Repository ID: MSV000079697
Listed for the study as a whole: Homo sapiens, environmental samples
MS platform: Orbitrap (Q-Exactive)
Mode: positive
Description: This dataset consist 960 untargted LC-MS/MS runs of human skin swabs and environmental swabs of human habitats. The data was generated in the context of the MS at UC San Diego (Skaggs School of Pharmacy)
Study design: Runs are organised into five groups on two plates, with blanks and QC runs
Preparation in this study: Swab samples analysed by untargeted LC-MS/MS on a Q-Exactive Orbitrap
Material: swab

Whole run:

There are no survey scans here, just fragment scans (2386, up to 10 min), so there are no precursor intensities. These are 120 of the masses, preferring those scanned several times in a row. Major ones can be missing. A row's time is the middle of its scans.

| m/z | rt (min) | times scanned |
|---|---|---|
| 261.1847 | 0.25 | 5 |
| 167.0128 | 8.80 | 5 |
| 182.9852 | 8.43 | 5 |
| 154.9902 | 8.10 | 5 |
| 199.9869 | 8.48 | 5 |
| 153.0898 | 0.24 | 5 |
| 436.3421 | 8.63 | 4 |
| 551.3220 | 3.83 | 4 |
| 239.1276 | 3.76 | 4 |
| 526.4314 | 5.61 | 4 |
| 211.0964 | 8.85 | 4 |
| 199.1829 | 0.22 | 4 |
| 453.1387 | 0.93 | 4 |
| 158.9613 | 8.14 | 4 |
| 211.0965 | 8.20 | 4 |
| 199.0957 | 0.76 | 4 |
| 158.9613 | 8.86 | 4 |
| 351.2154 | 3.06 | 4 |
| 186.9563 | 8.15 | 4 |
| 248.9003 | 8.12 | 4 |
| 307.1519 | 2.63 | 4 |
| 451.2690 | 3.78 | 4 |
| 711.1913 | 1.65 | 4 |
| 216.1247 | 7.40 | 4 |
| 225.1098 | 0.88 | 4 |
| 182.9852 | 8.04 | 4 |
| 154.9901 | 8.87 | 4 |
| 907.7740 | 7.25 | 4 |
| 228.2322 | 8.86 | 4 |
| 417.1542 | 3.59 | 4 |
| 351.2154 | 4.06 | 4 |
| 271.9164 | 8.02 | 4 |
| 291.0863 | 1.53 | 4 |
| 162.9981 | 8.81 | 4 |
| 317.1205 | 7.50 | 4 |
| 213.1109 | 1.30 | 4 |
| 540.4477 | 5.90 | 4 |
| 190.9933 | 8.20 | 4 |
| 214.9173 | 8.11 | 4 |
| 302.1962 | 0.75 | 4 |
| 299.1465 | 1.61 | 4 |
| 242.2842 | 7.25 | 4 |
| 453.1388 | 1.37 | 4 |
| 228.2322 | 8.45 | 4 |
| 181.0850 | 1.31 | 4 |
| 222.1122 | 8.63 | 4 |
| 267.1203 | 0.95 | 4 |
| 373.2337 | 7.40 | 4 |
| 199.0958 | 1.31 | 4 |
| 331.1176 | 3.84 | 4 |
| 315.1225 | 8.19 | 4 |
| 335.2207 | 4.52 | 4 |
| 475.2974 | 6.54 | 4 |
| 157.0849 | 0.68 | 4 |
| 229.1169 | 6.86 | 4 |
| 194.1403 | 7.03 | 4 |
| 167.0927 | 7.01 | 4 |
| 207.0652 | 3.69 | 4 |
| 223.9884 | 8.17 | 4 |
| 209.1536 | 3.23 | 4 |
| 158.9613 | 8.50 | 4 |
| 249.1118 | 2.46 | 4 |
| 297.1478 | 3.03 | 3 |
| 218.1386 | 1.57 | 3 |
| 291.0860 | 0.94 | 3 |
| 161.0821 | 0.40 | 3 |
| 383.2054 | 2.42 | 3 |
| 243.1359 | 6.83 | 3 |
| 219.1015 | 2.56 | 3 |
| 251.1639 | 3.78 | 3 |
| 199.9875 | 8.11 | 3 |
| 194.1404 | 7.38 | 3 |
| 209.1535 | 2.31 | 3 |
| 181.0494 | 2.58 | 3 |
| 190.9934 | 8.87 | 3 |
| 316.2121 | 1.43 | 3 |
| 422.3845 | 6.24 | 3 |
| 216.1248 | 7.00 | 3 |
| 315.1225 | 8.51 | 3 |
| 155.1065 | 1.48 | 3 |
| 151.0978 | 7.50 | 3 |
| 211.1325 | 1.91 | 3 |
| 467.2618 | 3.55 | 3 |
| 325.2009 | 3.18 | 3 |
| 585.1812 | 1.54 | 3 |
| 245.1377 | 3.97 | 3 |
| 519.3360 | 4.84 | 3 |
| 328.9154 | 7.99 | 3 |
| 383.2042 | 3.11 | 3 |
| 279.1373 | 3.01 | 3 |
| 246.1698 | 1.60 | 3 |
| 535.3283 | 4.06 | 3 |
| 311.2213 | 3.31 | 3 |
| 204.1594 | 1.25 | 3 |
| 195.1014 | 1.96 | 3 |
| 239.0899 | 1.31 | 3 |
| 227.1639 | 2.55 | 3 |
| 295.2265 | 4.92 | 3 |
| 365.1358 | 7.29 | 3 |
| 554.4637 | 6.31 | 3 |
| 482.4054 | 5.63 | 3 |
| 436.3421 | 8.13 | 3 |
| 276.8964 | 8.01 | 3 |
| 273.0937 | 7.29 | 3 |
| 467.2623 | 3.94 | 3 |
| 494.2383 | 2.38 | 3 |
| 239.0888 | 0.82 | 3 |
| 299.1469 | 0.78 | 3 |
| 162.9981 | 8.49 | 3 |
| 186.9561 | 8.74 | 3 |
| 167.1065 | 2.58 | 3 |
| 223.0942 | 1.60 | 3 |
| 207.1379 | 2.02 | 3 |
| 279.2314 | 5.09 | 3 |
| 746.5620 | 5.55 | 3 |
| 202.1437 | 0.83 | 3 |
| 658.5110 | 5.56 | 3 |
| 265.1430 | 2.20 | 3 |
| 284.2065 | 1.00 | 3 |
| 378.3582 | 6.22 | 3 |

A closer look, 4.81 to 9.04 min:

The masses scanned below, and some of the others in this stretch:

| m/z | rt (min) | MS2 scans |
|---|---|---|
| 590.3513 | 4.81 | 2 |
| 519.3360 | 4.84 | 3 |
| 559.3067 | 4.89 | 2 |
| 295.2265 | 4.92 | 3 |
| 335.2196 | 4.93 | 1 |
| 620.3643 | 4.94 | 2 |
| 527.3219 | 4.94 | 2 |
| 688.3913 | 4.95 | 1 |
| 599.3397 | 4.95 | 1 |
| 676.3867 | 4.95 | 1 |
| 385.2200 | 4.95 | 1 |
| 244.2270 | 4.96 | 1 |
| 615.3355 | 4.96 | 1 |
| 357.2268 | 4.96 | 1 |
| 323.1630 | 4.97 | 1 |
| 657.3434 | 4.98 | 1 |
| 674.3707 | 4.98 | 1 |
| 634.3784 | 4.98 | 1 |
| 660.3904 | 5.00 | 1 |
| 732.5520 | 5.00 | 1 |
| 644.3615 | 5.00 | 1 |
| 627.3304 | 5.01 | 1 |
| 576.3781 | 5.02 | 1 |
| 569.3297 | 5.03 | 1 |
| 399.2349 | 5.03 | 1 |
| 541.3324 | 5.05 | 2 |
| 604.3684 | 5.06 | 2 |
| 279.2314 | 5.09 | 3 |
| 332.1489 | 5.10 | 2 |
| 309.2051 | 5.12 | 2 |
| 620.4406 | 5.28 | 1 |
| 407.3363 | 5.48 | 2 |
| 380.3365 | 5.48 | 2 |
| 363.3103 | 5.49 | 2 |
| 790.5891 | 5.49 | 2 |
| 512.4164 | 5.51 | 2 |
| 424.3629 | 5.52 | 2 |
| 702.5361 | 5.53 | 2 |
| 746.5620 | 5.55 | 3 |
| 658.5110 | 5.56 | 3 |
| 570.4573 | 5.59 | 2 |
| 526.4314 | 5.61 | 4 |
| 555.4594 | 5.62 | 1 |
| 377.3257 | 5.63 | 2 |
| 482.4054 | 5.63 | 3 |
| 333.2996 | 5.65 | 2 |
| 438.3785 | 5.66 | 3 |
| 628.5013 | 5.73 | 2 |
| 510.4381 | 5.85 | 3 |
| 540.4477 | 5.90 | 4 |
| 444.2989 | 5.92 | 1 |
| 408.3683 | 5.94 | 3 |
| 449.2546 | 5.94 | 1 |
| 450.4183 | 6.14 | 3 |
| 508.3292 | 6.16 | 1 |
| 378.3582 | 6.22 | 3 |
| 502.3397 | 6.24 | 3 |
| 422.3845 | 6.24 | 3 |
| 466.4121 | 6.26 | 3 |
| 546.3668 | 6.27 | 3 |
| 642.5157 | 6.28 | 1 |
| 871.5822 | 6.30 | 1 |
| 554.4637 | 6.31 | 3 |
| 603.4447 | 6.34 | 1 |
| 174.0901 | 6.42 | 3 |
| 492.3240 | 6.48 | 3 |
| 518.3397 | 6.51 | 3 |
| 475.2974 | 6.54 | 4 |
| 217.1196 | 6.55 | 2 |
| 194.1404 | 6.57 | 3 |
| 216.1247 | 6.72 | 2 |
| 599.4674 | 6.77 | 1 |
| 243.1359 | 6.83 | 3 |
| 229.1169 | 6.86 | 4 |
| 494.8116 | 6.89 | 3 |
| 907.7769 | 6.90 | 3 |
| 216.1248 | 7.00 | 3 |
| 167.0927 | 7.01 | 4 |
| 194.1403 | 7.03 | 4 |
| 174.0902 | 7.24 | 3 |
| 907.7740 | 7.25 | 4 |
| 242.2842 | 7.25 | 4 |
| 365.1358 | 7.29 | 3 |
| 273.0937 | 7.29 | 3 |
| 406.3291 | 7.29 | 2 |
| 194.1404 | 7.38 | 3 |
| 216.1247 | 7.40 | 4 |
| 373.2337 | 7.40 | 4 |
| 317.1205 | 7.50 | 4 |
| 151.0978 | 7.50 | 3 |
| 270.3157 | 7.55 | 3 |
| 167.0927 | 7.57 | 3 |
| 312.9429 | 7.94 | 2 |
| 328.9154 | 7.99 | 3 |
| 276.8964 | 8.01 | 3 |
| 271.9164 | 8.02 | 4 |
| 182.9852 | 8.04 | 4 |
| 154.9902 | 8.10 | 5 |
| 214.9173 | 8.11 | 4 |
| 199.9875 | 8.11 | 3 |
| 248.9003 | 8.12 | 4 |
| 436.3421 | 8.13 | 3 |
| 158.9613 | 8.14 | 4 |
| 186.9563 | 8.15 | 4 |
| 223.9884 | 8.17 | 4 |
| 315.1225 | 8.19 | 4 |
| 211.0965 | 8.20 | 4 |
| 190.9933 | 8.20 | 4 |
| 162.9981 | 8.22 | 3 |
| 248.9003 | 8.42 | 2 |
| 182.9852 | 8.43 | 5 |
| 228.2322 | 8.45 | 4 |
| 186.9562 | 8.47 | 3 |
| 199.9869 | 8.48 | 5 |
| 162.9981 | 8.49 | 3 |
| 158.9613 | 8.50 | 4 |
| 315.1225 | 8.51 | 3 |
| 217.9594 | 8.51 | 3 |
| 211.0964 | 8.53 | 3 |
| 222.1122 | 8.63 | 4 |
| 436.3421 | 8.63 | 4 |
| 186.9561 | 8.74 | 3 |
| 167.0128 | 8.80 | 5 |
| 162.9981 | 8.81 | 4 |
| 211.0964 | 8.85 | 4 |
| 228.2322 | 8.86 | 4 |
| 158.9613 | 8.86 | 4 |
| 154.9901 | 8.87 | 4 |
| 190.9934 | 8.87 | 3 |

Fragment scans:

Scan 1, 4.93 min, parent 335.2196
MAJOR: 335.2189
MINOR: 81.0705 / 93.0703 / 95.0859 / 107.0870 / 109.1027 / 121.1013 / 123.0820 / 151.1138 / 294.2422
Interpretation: C18H32NaO4+; most likely C18H32O4 as [M+Na]+. No structure assigned. A better scan would help confirm this. Estimated probability 0.74.
Peak formulas, by exact mass:
  81.0705: C6H9+
  93.0703: C7H9+
  95.0859: C7H11+
  121.1013: C9H13+
  335.2189: C18H32NaO4+ (precursor)

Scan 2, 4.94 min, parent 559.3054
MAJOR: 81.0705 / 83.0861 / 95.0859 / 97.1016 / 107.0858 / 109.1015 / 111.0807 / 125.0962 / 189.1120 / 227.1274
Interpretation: Candidate ion formulas, none certain: C35H43O6+ 0.74. If C35H43O6+: fragment formulas: 227.1274 C12H19O4+, 189.1120 C9H17O4+, 111.0807 C7H11O+, 109.1015 C8H13+, 107.0858 C8H11+, 97.1016 C7H13+, 95.0859 C7H11+, 83.0861 C6H11+, 81.0705 C6H9+.

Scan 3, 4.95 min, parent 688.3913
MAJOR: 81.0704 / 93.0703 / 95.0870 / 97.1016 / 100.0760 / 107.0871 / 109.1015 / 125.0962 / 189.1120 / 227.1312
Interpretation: Fragments with one fitting formula: 109.1015 C8H13+, 100.0760 C5H10NO+, 97.1016 C7H13+, 93.0703 C7H9+, 81.0704 C6H9+.

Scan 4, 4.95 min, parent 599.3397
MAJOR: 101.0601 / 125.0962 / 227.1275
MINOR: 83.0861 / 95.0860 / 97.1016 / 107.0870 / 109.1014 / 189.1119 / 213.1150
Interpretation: Fragments with one fitting formula: 109.1014 C8H13+, 101.0601 C5H9O2+, 97.1016 C7H13+, 95.0860 C7H11+, 83.0861 C6H11+.

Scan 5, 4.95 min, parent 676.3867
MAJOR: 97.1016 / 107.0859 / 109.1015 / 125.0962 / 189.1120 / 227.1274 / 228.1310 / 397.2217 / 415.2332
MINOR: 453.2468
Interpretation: Fragments with one fitting formula: 109.1015 C8H13+, 107.0859 C8H11+, 97.1016 C7H13+.

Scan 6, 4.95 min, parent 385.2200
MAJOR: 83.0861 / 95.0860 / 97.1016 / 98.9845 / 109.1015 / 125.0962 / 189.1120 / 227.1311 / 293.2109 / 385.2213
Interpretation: Ion formula probably C20H33O7+. A better scan would help confirm this. Estimated probability 0.65.
Peak formulas, by exact mass:
  83.0861: C6H11+
  95.0860: C7H11+
  97.1016: C7H13+
  109.1015: C8H13+
  189.1120: C9H17O4+
  293.2109: C18H29O3+ (C2H4O4 lost)
  385.2213: C20H33O7+ (precursor)

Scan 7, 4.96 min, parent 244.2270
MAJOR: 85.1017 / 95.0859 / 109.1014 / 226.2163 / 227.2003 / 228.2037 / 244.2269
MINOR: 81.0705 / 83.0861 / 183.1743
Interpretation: Tentatively N-lauroylethanolamine, CCCCCCCCCCCC(=O)NCCO or a related isomer (C14H29NO2, [M+H]+). Estimated probability 0.52.
Peak formulas, by exact mass:
  81.0705: C6H9+
  83.0861: C6H11+
  85.1017: C6H13+
  95.0859: C7H11+
  109.1014: C8H13+
  183.1743: C12H23O+ (C2H7NO lost)
  226.2163: C14H28NO+ (H2O lost)
  227.2003: C14H27O2+ (NH3 lost)
  244.2269: C14H30NO2+ (precursor)

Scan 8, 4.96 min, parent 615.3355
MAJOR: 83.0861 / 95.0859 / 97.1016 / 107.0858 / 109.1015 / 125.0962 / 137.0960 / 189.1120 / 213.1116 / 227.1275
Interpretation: Ion formula probably C29H52NaO12+. This ion alone may not settle the call. Estimated probability 0.53.
Peak formulas, by exact mass:
  83.0861: C6H11+
  95.0859: C7H11+
  97.1016: C7H13+
  107.0858: C8H11+
  109.1015: C8H13+
  137.0960: C9H13O+
  189.1120: C9H17O4+
  213.1116: C11H17O4+
  227.1275: C12H19O4+

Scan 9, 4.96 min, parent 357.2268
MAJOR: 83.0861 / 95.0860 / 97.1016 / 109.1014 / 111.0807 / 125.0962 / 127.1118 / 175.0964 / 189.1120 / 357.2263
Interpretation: Ion formula probably C19H33O6+. This spectrum alone may not be enough to confirm it. Estimated probability 0.71.
Peak formulas, by exact mass:
  83.0861: C6H11+
  95.0860: C7H11+
  97.1016: C7H13+
  109.1014: C8H13+
  111.0807: C7H11O+
  127.1118: C8H15O+
  175.0964: C8H15O4+
  189.1120: C9H17O4+
  357.2263: C19H33O6+ (precursor)

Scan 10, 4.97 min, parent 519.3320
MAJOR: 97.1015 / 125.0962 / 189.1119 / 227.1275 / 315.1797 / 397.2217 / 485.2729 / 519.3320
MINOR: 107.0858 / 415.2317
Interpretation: The ion is C30H47O7+. A better scan would help confirm this. Estimated probability 0.92.
Structure candidates for C30H46O7 [M+H]+, most likely first:
  Cucurbitacin F, CC(C)(O)C=CC(=O)C(C)(O)C1C(O)CC2(C)C3CC=C4C(CC(O)C(O)C4(C)C)C3(C)C(=O)CC12C: 0.22
  Saponaceolide A, C=C1CCC(CCC2CCC3(OC2)OC2(O)CCC3(C)OC2(C)C)C(C)(C)C1CC=C1C(=O)OCC1O: 0.04
  other: 0.74
Peak formulas, by exact mass:
  97.1015: C7H13+
  107.0858: C8H11+
  189.1119: C9H17O4+
  227.1275: C12H19O4+
  315.1797: C16H27O6+
  397.2217: C21H33O7+
  519.3320: C30H47O7+ (precursor)

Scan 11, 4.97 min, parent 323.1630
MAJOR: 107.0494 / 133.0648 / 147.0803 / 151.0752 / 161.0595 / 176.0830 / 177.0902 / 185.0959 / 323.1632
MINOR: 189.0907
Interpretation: Fragments with one fitting formula: 107.0494 C7H7O+. Candidate ion formulas, none certain: C21H23O3+ 0.30.

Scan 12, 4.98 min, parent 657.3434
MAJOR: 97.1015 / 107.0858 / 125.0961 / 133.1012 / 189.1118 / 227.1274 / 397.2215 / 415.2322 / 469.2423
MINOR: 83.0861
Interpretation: Fragments with one fitting formula: 133.1012 C10H13+, 107.0858 C8H11+, 97.1015 C7H13+, 83.0861 C6H11+.

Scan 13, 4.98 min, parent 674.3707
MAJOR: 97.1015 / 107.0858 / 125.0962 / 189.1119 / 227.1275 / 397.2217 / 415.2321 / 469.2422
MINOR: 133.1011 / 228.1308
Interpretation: Fragments with one fitting formula: 133.1011 C10H13+, 107.0858 C8H11+, 97.1015 C7H13+.

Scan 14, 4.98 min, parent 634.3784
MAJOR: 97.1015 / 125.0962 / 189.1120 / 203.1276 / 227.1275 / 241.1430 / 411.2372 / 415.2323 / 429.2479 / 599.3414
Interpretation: Ion formula probably C31H56NO12+.
Peak formulas, by exact mass:
  97.1015: C7H13+
  189.1120: C9H17O4+
  203.1276: C10H19O4+
  227.1275: C12H19O4+
  241.1430: C13H21O4+
  411.2372: C22H35O7+
  415.2323: C21H35O8+
  429.2479: C22H37O8+
  599.3414: C31H51O11+ (H2O + NH3 lost)

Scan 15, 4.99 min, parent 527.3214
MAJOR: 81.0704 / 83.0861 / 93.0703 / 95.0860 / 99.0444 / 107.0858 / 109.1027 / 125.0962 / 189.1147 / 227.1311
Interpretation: Ion formula probably C28H47O9+. This ion alone may not settle the call. Estimated probability 0.74.
Peak formulas, by exact mass:
  81.0704: C6H9+
  83.0861: C6H11+
  93.0703: C7H9+
  95.0860: C7H11+
  99.0444: C5H7O2+
  107.0858: C8H11+

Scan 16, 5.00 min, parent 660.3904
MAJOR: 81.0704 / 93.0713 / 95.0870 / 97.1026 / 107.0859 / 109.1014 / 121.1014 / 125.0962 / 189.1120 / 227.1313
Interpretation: Fragments with one fitting formula: 121.1014 C9H13+, 109.1014 C8H13+, 107.0859 C8H11+, 81.0704 C6H9+. Candidate ion formulas, none certain: C40H54NO7+ 0.14.

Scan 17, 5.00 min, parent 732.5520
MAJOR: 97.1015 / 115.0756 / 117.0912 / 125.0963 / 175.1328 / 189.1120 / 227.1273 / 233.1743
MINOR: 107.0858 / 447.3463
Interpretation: Candidate ion formulas, none certain: C40H79NO8P+ 0.79. If right, neutral C40H78NO8P, [M+H]+. If C40H79NO8P+: assigned product ions: 233.1743 C12H25O4+, 227.1273 C12H19O4+, 189.1120 C9H17O4+, 175.1328 C9H19O3+, 117.0912 C6H13O2+, 115.0756 C6H11O2+, 107.0858 C8H11+, 97.1015 C7H13+.

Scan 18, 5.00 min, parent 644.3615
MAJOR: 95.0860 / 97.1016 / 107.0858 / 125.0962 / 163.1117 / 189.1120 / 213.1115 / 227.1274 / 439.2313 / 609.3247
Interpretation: Precursor loses H2O + NH3 to 609.3247. Fragments with one fitting formula: 163.1117 C11H15O+, 107.0858 C8H11+, 97.1016 C7H13+, 95.0860 C7H11+. Candidate ion formulas, none certain: C36H54NO7S+ 0.15.

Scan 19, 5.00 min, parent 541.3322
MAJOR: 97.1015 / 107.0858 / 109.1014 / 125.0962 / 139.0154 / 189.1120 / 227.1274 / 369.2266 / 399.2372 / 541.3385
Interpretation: Fragments with one fitting formula: 109.1014 C8H13+, 107.0858 C8H11+, 97.1015 C7H13+. Candidate ion formulas, none certain: C27H50NaO9+ 0.10.

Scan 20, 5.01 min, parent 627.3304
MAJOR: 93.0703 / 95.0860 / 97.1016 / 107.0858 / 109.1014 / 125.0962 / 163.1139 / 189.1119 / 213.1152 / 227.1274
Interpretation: Candidate ion formulas, none certain: C39H47O7+ 0.54; C31H51N2O9S+ 0.13. If right, neutral C39H46O7, [M+H]+. If C39H47O7+: peaks explained: 227.1274 C12H19O4+, 189.1119 C9H17O4+, 109.1014 C8H13+, 107.0858 C8H11+, 97.1016 C7H13+, 95.0860 C7H11+, 93.0703 C7H9+.

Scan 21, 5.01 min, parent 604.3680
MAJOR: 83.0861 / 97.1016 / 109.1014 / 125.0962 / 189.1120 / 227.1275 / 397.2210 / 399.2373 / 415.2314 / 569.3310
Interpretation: Ion formula probably C30H54NO11+.
Peak formulas, by exact mass:
  83.0861: C6H11+
  97.1016: C7H13+
  109.1014: C8H13+
  189.1120: C9H17O4+
  227.1275: C12H19O4+
  397.2210: C21H33O7+
  399.2373: C21H35O7+
  569.3310: C30H49O10+ (H2O + NH3 lost)

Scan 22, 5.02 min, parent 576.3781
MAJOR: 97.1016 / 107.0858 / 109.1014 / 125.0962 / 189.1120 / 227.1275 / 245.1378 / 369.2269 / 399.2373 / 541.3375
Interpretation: Ion formula probably C26H58NO10S+. This spectrum alone may not be enough to confirm it. Estimated probability 0.54.
Structure candidates for C26H54O10S [M+NH4]+, most likely first:
  CCCCCCCCCCCCCCOCCOCCOCCOCCOCCOCCOS(=O)(=O)O: 0.26
  other: 0.74
Peak formulas, by exact mass:
  97.1016: C7H13+
  107.0858: C8H11+
  109.1014: C8H13+
  189.1120: C9H17O4+
  227.1275: C12H19O4+
  245.1378: C12H21O5+

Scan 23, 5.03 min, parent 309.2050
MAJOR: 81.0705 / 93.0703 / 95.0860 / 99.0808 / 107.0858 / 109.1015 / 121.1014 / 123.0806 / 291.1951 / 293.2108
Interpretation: Tentatively the lipid FA 18:4;O2 (C18H28O4, [M+H]+). Estimated probability 0.56.
Peak formulas, by exact mass:
  81.0705: C6H9+
  93.0703: C7H9+
  95.0860: C7H11+
  99.0808: C6H11O+
  107.0858: C8H11+
  109.1015: C8H13+
  121.1014: C9H13+
  291.1951: C18H27O3+ (H2O lost)

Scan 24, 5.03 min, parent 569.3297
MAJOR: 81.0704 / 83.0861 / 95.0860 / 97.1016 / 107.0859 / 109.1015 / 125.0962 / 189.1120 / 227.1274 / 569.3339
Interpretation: Fragments with one fitting formula: 109.1015 C8H13+, 107.0859 C8H11+, 97.1016 C7H13+, 95.0860 C7H11+, 83.0861 C6H11+, 81.0704 C6H9+. Candidate ion formulas, none certain: C30H49O10+ 0.16; C28H50NaO10+ 0.15.

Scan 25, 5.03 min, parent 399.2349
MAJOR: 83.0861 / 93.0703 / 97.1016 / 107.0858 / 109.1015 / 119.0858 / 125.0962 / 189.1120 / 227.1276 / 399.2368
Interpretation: Fragments with one fitting formula: 119.0858 C9H11+, 109.1015 C8H13+, 107.0858 C8H11+, 97.1016 C7H13+, 93.0703 C7H9+, 83.0861 C6H11+.

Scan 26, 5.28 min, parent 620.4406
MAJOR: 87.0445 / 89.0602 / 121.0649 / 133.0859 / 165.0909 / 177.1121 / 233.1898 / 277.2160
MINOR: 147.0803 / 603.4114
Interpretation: Fragments with one fitting formula: 133.0859 C6H13O3+, 121.0649 C8H9O+, 89.0602 C4H9O2+, 87.0445 C4H7O2+.

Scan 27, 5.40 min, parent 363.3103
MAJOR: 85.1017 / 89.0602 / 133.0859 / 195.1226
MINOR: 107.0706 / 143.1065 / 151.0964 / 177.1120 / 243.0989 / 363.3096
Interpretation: The ion is C20H43O5+. Estimated probability 1.00.
Peak formulas, by exact mass:
  85.1017: C6H13+
  107.0706: C4H11O3+
  143.1065: C8H15O2+
  151.0964: C6H15O4+
  195.1226: C8H19O5+
  363.3096: C20H43O5+ (precursor)

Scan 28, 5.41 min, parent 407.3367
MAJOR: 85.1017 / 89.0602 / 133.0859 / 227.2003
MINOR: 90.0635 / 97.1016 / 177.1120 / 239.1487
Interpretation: Formula C22H46O6, ion [M+H]+. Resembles Laureth-5 (CCCCCCCCCCCCOCCOCCOCCOCCOCCO) but not peak for peak; possibly an isomer. Chain isomers are possible.
Peak formulas, by exact mass:
  85.1017: C6H13+
  97.1016: C7H13+
  239.1487: C10H23O6+

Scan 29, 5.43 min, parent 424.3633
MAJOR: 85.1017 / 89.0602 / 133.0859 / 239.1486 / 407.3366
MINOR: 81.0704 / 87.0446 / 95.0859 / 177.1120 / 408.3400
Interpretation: Appears at about the same time as scan 28, and together they fit one molecule, C22H46O6, as [M+H]+ there and [M+NH4]+ here. Likely Laureth-5, CCCCCCCCCCCCOCCOCCOCCOCCOCCO or a close isomer (C22H46O6, [M+NH4]+). Estimated probability 0.71.
Peak formulas, by exact mass:
  81.0704: C6H9+
  85.1017: C6H13+
  87.0446: C4H7O2+
  95.0859: C7H11+
  239.1486: C10H23O6+
  407.3366: C22H47O6+ (NH3 lost)

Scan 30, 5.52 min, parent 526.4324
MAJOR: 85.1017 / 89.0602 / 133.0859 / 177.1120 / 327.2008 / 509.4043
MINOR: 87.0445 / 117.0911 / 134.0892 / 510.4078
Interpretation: C27H60NO8+; most likely C27H56O8 as [M+NH4]+. No structure assigned. Estimated probability 0.95. Class: Organooxygen compounds.
Structure candidates for C27H56O8 [M+NH4]+, most likely first:
  CCCCCCCCCCCCCOCCOCCOCCOCCOCCOCCOCCO: 0.19
  CCCCCCCCCCCC(C)OCCOCCOCCOCCOCCOCCOCCO (in silico): 0.10
  other: 0.71
Peak formulas, by exact mass:
  85.1017: C6H13+
  87.0445: C4H7O2+
  117.0911: C6H13O2+
  327.2008: C14H31O8+
  509.4043: C27H57O8+ (NH3 lost)

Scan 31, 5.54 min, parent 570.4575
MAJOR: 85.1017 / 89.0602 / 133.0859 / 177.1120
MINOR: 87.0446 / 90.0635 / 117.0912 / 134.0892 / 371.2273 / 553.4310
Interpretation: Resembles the [M+NH4]+ spectrum of Polidocanol (CCCCCCCCCCCCOCCOCCOCCOCCOCCOCCOCCOCCOCCO, m/z 600.4681); the precursor differs by -CH2O. Likely C29H60O9, observed as [M+NH4]+. The formula is firmer than the structure.
Peak formulas, by exact mass:
  85.1017: C6H13+
  87.0446: C4H7O2+
  89.0602: C4H9O2+
  117.0912: C6H13O2+
  133.0859: C6H13O3+
  177.1120: C8H17O4+
  371.2273: C16H35O9+
  553.4310: C29H61O9+ (NH3 lost)

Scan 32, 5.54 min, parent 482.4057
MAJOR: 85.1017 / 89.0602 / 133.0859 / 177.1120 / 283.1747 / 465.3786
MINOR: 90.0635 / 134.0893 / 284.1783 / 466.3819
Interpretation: C25H56NO7+; most likely C25H52O7 as [M+NH4]+. No structure assigned. Estimated probability 0.99.
Peak formulas, by exact mass:
  85.1017: C6H13+
  283.1747: C12H27O7+
  465.3786: C25H53O7+ (NH3 lost)

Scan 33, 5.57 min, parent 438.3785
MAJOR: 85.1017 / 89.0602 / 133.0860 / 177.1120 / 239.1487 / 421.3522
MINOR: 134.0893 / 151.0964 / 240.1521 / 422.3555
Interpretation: C23H52NO6+; most likely C23H48O6 as [M+NH4]+. No structure assigned. Estimated probability 0.99. Class: Organooxygen compounds.
Peak formulas, by exact mass:
  85.1017: C6H13+
  151.0964: C6H15O4+
  239.1487: C10H23O6+
  421.3522: C23H49O6+ (NH3 lost)

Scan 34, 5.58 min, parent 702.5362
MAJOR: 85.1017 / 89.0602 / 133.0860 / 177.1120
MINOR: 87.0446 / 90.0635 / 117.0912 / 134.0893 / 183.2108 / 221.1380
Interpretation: C35H76NO12+; most likely C35H72O12 as [M+NH4]+. No structure assigned. Estimated probability 0.92.
Peak formulas, by exact mass:
  85.1017: C6H13+
  87.0446: C4H7O2+
  89.0602: C4H9O2+
  117.0912: C6H13O2+
  133.0860: C6H13O3+
  177.1120: C8H17O4+
  183.2108: C13H27+
  221.1380: C10H21O5+

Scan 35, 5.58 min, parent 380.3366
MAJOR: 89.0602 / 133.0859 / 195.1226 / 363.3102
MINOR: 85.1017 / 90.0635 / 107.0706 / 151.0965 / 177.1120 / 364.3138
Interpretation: Likely 3,6,9,12-Tetraoxatetracosan-1-ol, CCCCCCCCCCCCOCCOCCOCCOCCO or a close isomer (C20H42O5, [M+NH4]+). Estimated probability 0.82.
Peak formulas, by exact mass:
  85.1017: C6H13+
  107.0706: C4H11O3+
  151.0965: C6H15O4+
  195.1226: C8H19O5+
  363.3102: C20H43O5+ (NH3 lost)

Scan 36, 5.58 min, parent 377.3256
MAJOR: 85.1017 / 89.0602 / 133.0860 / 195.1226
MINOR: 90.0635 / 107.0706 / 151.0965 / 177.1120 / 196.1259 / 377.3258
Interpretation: The ion is C21H45O5+. Estimated probability 1.00.
Peak formulas, by exact mass:
  85.1017: C6H13+
  107.0706: C4H11O3+
  151.0965: C6H15O4+
  195.1226: C8H19O5+
  377.3258: C21H45O5+ (precursor)

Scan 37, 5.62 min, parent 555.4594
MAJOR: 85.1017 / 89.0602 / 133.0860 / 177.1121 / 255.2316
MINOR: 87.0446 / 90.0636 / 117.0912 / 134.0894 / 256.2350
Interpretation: Fragments with one fitting formula: 133.0860 C6H13O3+, 117.0912 C6H13O2+, 89.0602 C4H9O2+, 87.0446 C4H7O2+, 85.1017 C6H13+.

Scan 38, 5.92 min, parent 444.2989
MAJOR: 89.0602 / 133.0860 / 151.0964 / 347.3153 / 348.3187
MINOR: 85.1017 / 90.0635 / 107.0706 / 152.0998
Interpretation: Likely 2-[2-(2-tetradecoxyethoxy)ethoxy]ethyl hydrogen sulfate, CCCCCCCCCCCCCCOCCOCCOCCOS(=O)(=O)O or a close isomer (C20H42O7S, [M+NH4]+). Estimated probability 0.72. Class: Organic sulfuric acids and derivatives.
Peak formulas, by exact mass:
  85.1017: C6H13+
  89.0602: C4H9O2+
  107.0706: C4H11O3+
  133.0860: C6H13O3+
  151.0964: C6H15O4+
  347.3153: C20H43O4+ (H3NO3S lost)

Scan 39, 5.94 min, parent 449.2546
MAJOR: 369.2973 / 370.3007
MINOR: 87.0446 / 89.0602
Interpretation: Elutes with scan 38, and the two masses fit one molecule, C20H42O7S, as [M+NH4]+ there and [M+Na]+ here. Likely 2-[2-(2-tetradecoxyethoxy)ethoxy]ethyl hydrogen sulfate, CCCCCCCCCCCCCCOCCOCCOCCOS(=O)(=O)O or a close isomer (C20H42O7S, [M+Na]+). Estimated probability 0.78.
Peak formulas, by exact mass:
  87.0446: C4H7O2+
  89.0602: C4H9O2+
  369.2973: C20H42NaO4+ (SO3 lost)

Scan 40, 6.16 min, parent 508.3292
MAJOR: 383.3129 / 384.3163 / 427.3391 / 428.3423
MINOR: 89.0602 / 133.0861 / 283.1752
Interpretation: Fragments with one fitting formula: 133.0861 C6H13O3+, 89.0602 C4H9O2+.

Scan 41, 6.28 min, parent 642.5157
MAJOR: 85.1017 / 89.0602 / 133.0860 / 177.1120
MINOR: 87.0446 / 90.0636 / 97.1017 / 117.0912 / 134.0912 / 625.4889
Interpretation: Tentatively CCCCCCCCCCCCCCCOCCOCCOCCOCCOCCOCCOCCOCCOCCO or a related isomer (C33H68O10, [M+NH4]+). Estimated probability 0.52.
Peak formulas, by exact mass:
  85.1017: C6H13+
  87.0446: C4H7O2+
  89.0602: C4H9O2+
  97.1017: C7H13+
  117.0912: C6H13O2+
  133.0860: C6H13O3+
  177.1120: C8H17O4+
  625.4889: C33H69O10+ (NH3 lost)

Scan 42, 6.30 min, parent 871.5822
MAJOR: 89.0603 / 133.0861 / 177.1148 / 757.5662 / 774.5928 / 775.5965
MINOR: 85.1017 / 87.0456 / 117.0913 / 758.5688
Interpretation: Fragments with one fitting formula: 133.0861 C6H13O3+, 117.0913 C6H13O2+, 89.0603 C4H9O2+, 85.1017 C6H13+.

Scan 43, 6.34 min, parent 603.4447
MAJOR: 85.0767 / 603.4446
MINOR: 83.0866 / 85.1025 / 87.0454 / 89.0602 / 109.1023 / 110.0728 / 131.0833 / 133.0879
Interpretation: Ion formula probably C31H64NaO9+. This ion alone may not settle the call.

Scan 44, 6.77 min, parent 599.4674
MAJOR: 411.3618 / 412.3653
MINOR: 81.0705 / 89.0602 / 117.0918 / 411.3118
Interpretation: Fragments with one fitting formula: 89.0602 C4H9O2+, 81.0705 C6H9+.

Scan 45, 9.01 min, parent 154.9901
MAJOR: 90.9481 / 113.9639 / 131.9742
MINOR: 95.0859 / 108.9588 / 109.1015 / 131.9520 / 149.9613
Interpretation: Reads as iron adduct ion (FeC4H7N2O+). Estimated probability 0.92.

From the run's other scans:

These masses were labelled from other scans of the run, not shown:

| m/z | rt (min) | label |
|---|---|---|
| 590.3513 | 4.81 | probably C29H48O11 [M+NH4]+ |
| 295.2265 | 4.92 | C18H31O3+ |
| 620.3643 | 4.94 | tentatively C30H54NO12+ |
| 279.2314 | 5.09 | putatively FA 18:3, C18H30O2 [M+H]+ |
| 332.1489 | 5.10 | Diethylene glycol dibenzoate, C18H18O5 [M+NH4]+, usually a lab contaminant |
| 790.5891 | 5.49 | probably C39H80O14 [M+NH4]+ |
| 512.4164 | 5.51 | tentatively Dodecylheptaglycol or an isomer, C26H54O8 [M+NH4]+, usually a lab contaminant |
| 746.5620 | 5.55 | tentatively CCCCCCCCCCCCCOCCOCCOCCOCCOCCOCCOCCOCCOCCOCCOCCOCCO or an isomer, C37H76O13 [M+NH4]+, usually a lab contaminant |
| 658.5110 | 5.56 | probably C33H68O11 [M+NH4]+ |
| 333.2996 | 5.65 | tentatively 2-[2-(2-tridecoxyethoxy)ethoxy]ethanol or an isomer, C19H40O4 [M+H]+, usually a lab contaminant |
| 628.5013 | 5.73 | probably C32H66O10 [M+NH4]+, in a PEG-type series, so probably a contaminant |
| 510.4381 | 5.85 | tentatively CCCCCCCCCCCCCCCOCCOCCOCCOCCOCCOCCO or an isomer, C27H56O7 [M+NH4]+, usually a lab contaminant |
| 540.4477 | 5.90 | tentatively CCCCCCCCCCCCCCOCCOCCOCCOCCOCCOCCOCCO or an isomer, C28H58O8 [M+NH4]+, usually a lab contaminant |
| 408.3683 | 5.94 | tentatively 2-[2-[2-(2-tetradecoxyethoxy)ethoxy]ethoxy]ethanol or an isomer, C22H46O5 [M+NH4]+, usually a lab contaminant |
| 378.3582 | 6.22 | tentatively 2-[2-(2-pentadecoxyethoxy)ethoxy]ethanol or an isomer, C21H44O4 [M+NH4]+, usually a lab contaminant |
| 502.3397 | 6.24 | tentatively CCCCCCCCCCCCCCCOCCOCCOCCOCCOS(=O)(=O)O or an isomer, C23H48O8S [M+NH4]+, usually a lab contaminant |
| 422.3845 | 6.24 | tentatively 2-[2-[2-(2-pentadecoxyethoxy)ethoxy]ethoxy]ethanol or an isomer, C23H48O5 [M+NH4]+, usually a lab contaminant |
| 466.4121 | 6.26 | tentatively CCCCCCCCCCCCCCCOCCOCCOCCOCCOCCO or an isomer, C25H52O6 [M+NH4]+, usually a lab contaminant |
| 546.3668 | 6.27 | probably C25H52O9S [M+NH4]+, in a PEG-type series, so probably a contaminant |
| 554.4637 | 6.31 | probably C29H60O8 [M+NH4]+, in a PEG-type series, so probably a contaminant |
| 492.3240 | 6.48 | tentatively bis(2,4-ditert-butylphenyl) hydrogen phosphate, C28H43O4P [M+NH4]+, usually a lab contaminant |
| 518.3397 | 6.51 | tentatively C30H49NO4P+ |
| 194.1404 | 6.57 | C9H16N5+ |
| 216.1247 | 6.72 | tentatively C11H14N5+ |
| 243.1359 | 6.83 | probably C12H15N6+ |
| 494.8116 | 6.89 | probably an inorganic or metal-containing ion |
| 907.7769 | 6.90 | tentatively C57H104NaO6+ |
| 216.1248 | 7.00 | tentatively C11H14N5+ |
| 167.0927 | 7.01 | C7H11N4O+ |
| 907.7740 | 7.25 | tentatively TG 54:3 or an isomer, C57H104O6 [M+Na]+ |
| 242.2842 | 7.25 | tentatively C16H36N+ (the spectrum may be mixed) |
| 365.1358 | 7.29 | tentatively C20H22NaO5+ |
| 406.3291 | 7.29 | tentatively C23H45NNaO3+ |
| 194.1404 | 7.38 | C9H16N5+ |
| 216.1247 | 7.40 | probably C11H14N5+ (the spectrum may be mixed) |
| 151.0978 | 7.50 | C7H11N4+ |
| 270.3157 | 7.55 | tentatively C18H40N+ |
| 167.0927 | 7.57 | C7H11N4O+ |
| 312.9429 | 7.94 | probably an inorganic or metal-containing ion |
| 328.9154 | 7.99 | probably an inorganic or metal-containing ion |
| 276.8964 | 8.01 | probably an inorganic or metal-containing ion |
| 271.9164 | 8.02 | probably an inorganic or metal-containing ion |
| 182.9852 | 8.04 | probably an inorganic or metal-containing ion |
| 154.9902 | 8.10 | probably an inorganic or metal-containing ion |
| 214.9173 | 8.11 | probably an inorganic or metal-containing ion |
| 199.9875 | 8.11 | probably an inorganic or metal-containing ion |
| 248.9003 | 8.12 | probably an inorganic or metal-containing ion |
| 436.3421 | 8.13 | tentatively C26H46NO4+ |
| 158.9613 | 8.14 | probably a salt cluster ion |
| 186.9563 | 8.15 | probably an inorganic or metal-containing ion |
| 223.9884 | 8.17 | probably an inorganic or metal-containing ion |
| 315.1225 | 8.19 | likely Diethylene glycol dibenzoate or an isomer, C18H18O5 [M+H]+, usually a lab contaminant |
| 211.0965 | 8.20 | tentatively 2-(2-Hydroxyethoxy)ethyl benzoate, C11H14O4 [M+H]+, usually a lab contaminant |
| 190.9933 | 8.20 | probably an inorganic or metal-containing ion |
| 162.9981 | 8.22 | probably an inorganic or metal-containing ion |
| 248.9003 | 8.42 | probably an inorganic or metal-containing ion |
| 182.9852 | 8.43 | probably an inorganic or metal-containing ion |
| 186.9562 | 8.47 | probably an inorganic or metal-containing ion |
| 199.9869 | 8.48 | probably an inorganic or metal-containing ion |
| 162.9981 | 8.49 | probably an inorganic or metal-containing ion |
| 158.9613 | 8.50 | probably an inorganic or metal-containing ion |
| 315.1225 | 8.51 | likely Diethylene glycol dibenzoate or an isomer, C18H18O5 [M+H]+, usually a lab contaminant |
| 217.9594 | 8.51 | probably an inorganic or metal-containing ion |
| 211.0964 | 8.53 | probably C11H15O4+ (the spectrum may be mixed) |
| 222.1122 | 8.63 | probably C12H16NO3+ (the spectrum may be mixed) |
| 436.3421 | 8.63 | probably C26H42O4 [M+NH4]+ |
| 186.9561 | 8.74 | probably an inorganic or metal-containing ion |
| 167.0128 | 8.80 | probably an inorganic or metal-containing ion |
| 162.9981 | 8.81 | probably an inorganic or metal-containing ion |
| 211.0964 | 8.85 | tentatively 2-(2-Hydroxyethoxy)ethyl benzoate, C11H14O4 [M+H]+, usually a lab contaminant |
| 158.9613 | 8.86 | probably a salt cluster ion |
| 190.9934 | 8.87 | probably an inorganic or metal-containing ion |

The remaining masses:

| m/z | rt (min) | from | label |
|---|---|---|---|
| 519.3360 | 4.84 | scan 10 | probably C30H47O7+ |
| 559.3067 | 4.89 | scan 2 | unlabelled |
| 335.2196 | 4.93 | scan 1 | probably C18H32O4 [M+Na]+ |
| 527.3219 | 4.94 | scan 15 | tentatively C28H47O9+ |
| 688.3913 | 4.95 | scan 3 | unlabelled |
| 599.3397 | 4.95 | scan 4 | unlabelled |
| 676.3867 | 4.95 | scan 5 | unlabelled |
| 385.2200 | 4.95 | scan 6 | tentatively C20H33O7+ |
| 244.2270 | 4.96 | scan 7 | tentatively N-lauroylethanolamine or an isomer, C14H29NO2 [M+H]+ |
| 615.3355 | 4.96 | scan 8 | tentatively C29H52NaO12+ |
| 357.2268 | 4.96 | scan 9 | tentatively C19H33O6+ |
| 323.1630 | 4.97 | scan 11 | unlabelled |
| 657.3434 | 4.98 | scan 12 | unlabelled |
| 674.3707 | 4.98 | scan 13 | unlabelled |
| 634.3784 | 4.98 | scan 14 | tentatively C31H56NO12+ |
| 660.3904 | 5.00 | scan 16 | unlabelled |
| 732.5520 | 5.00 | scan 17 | unlabelled |
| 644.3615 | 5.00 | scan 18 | unlabelled |
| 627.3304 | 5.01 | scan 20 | unlabelled |
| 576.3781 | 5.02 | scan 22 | tentatively C26H58NO10S+ |
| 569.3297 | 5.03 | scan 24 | unlabelled |
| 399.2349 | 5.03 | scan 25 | unlabelled |
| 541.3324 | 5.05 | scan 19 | unlabelled |
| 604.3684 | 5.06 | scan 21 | tentatively C30H54NO11+ |
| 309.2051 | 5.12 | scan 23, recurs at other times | tentatively FA 18:4;O2, C18H28O4 [M+H]+ (perhaps background, or a peak's tail) |
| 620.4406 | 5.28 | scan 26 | unlabelled |
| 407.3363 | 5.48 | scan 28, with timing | probably [M+H]+ of the molecule that gives 424.3629 (likely Laureth-5 or an isomer), usually a lab contaminant |
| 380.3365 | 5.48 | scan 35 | likely 3,6,9,12-Tetraoxatetracosan-1-ol or an isomer, C20H42O5 [M+NH4]+, usually a lab contaminant |
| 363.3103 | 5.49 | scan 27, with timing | probably [M+H]+ of the molecule that gives 380.3365 (likely 3,6,9,12-Tetraoxatetracosan-1-ol or an isomer), usually a lab contaminant |
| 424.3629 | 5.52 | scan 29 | likely Laureth-5 or an isomer, C22H46O6 [M+NH4]+, usually a lab contaminant |
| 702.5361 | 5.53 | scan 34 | probably C35H72O12 [M+NH4]+ |
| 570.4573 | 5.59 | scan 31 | probably C29H60O9 [M+NH4]+, in a PEG-type series, so probably a contaminant |
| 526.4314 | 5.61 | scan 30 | probably C27H56O8 [M+NH4]+, in a PEG-type series, so probably a contaminant |
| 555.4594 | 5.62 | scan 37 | unlabelled |
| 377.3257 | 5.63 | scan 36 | C21H45O5+, in a PEG-type series, so probably a contaminant |
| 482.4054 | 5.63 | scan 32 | probably C25H52O7 [M+NH4]+, in a PEG-type series, so probably a contaminant |
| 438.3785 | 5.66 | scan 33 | probably C23H48O6 [M+NH4]+, in a PEG-type series, so probably a contaminant |
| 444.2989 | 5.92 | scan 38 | likely 2-[2-(2-tetradecoxyethoxy)ethoxy]ethyl hydrogen sulfate or an isomer, C20H42O7S [M+NH4]+, usually a lab contaminant |
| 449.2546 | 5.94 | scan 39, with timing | probably [M+Na]+ of the molecule that gives 444.2989 (C20H42O7S), usually a lab contaminant |
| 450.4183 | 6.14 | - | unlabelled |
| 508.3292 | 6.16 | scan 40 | unlabelled |
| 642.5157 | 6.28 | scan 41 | tentatively CCCCCCCCCCCCCCCOCCOCCOCCOCCOCCOCCOCCOCCOCCO or an isomer, C33H68O10 [M+NH4]+, usually a lab contaminant |
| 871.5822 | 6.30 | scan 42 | unlabelled |
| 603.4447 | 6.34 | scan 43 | tentatively C31H64NaO9+ |
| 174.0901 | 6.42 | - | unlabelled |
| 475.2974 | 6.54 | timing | probably [M+H]+ of the molecule that gives 492.3240 (C28H43O4P), usually a lab contaminant |
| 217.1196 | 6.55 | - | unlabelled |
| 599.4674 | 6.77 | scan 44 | unlabelled |
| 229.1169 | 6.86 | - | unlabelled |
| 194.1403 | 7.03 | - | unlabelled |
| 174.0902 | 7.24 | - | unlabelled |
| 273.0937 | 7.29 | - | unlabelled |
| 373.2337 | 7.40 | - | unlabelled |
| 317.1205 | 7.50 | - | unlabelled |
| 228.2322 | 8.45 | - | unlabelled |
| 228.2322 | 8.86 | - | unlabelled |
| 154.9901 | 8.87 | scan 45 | probably an iron adduct ion |

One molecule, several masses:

- At 5.48 min, 2 masses probably come from one molecule, likely 3,6,9,12-Tetraoxatetracosan-1-ol or an isomer (C20H42O5), usually a lab contaminant: 380.3365 [M+NH4]+ and 363.3103 [M+H]+.
- At 5.52 min, 2 masses probably come from one molecule, likely Laureth-5 or an isomer (C22H46O6), usually a lab contaminant: 424.3629 [M+NH4]+ and 407.3363 [M+H]+.
- At 5.92 min, 2 masses probably come from one molecule, likely 2-[2-(2-tetradecoxyethoxy)ethoxy]ethyl hydrogen sulfate or an isomer (C20H42O7S), usually a lab contaminant: 444.2989 [M+NH4]+ and 449.2546 [M+Na]+.
- At 6.48 min, 2 masses probably come from one molecule, tentatively bis(2,4-ditert-butylphenyl) hydrogen phosphate (C28H43O4P), usually a lab contaminant: 492.3240 [M+NH4]+ and 475.2974 [M+H]+.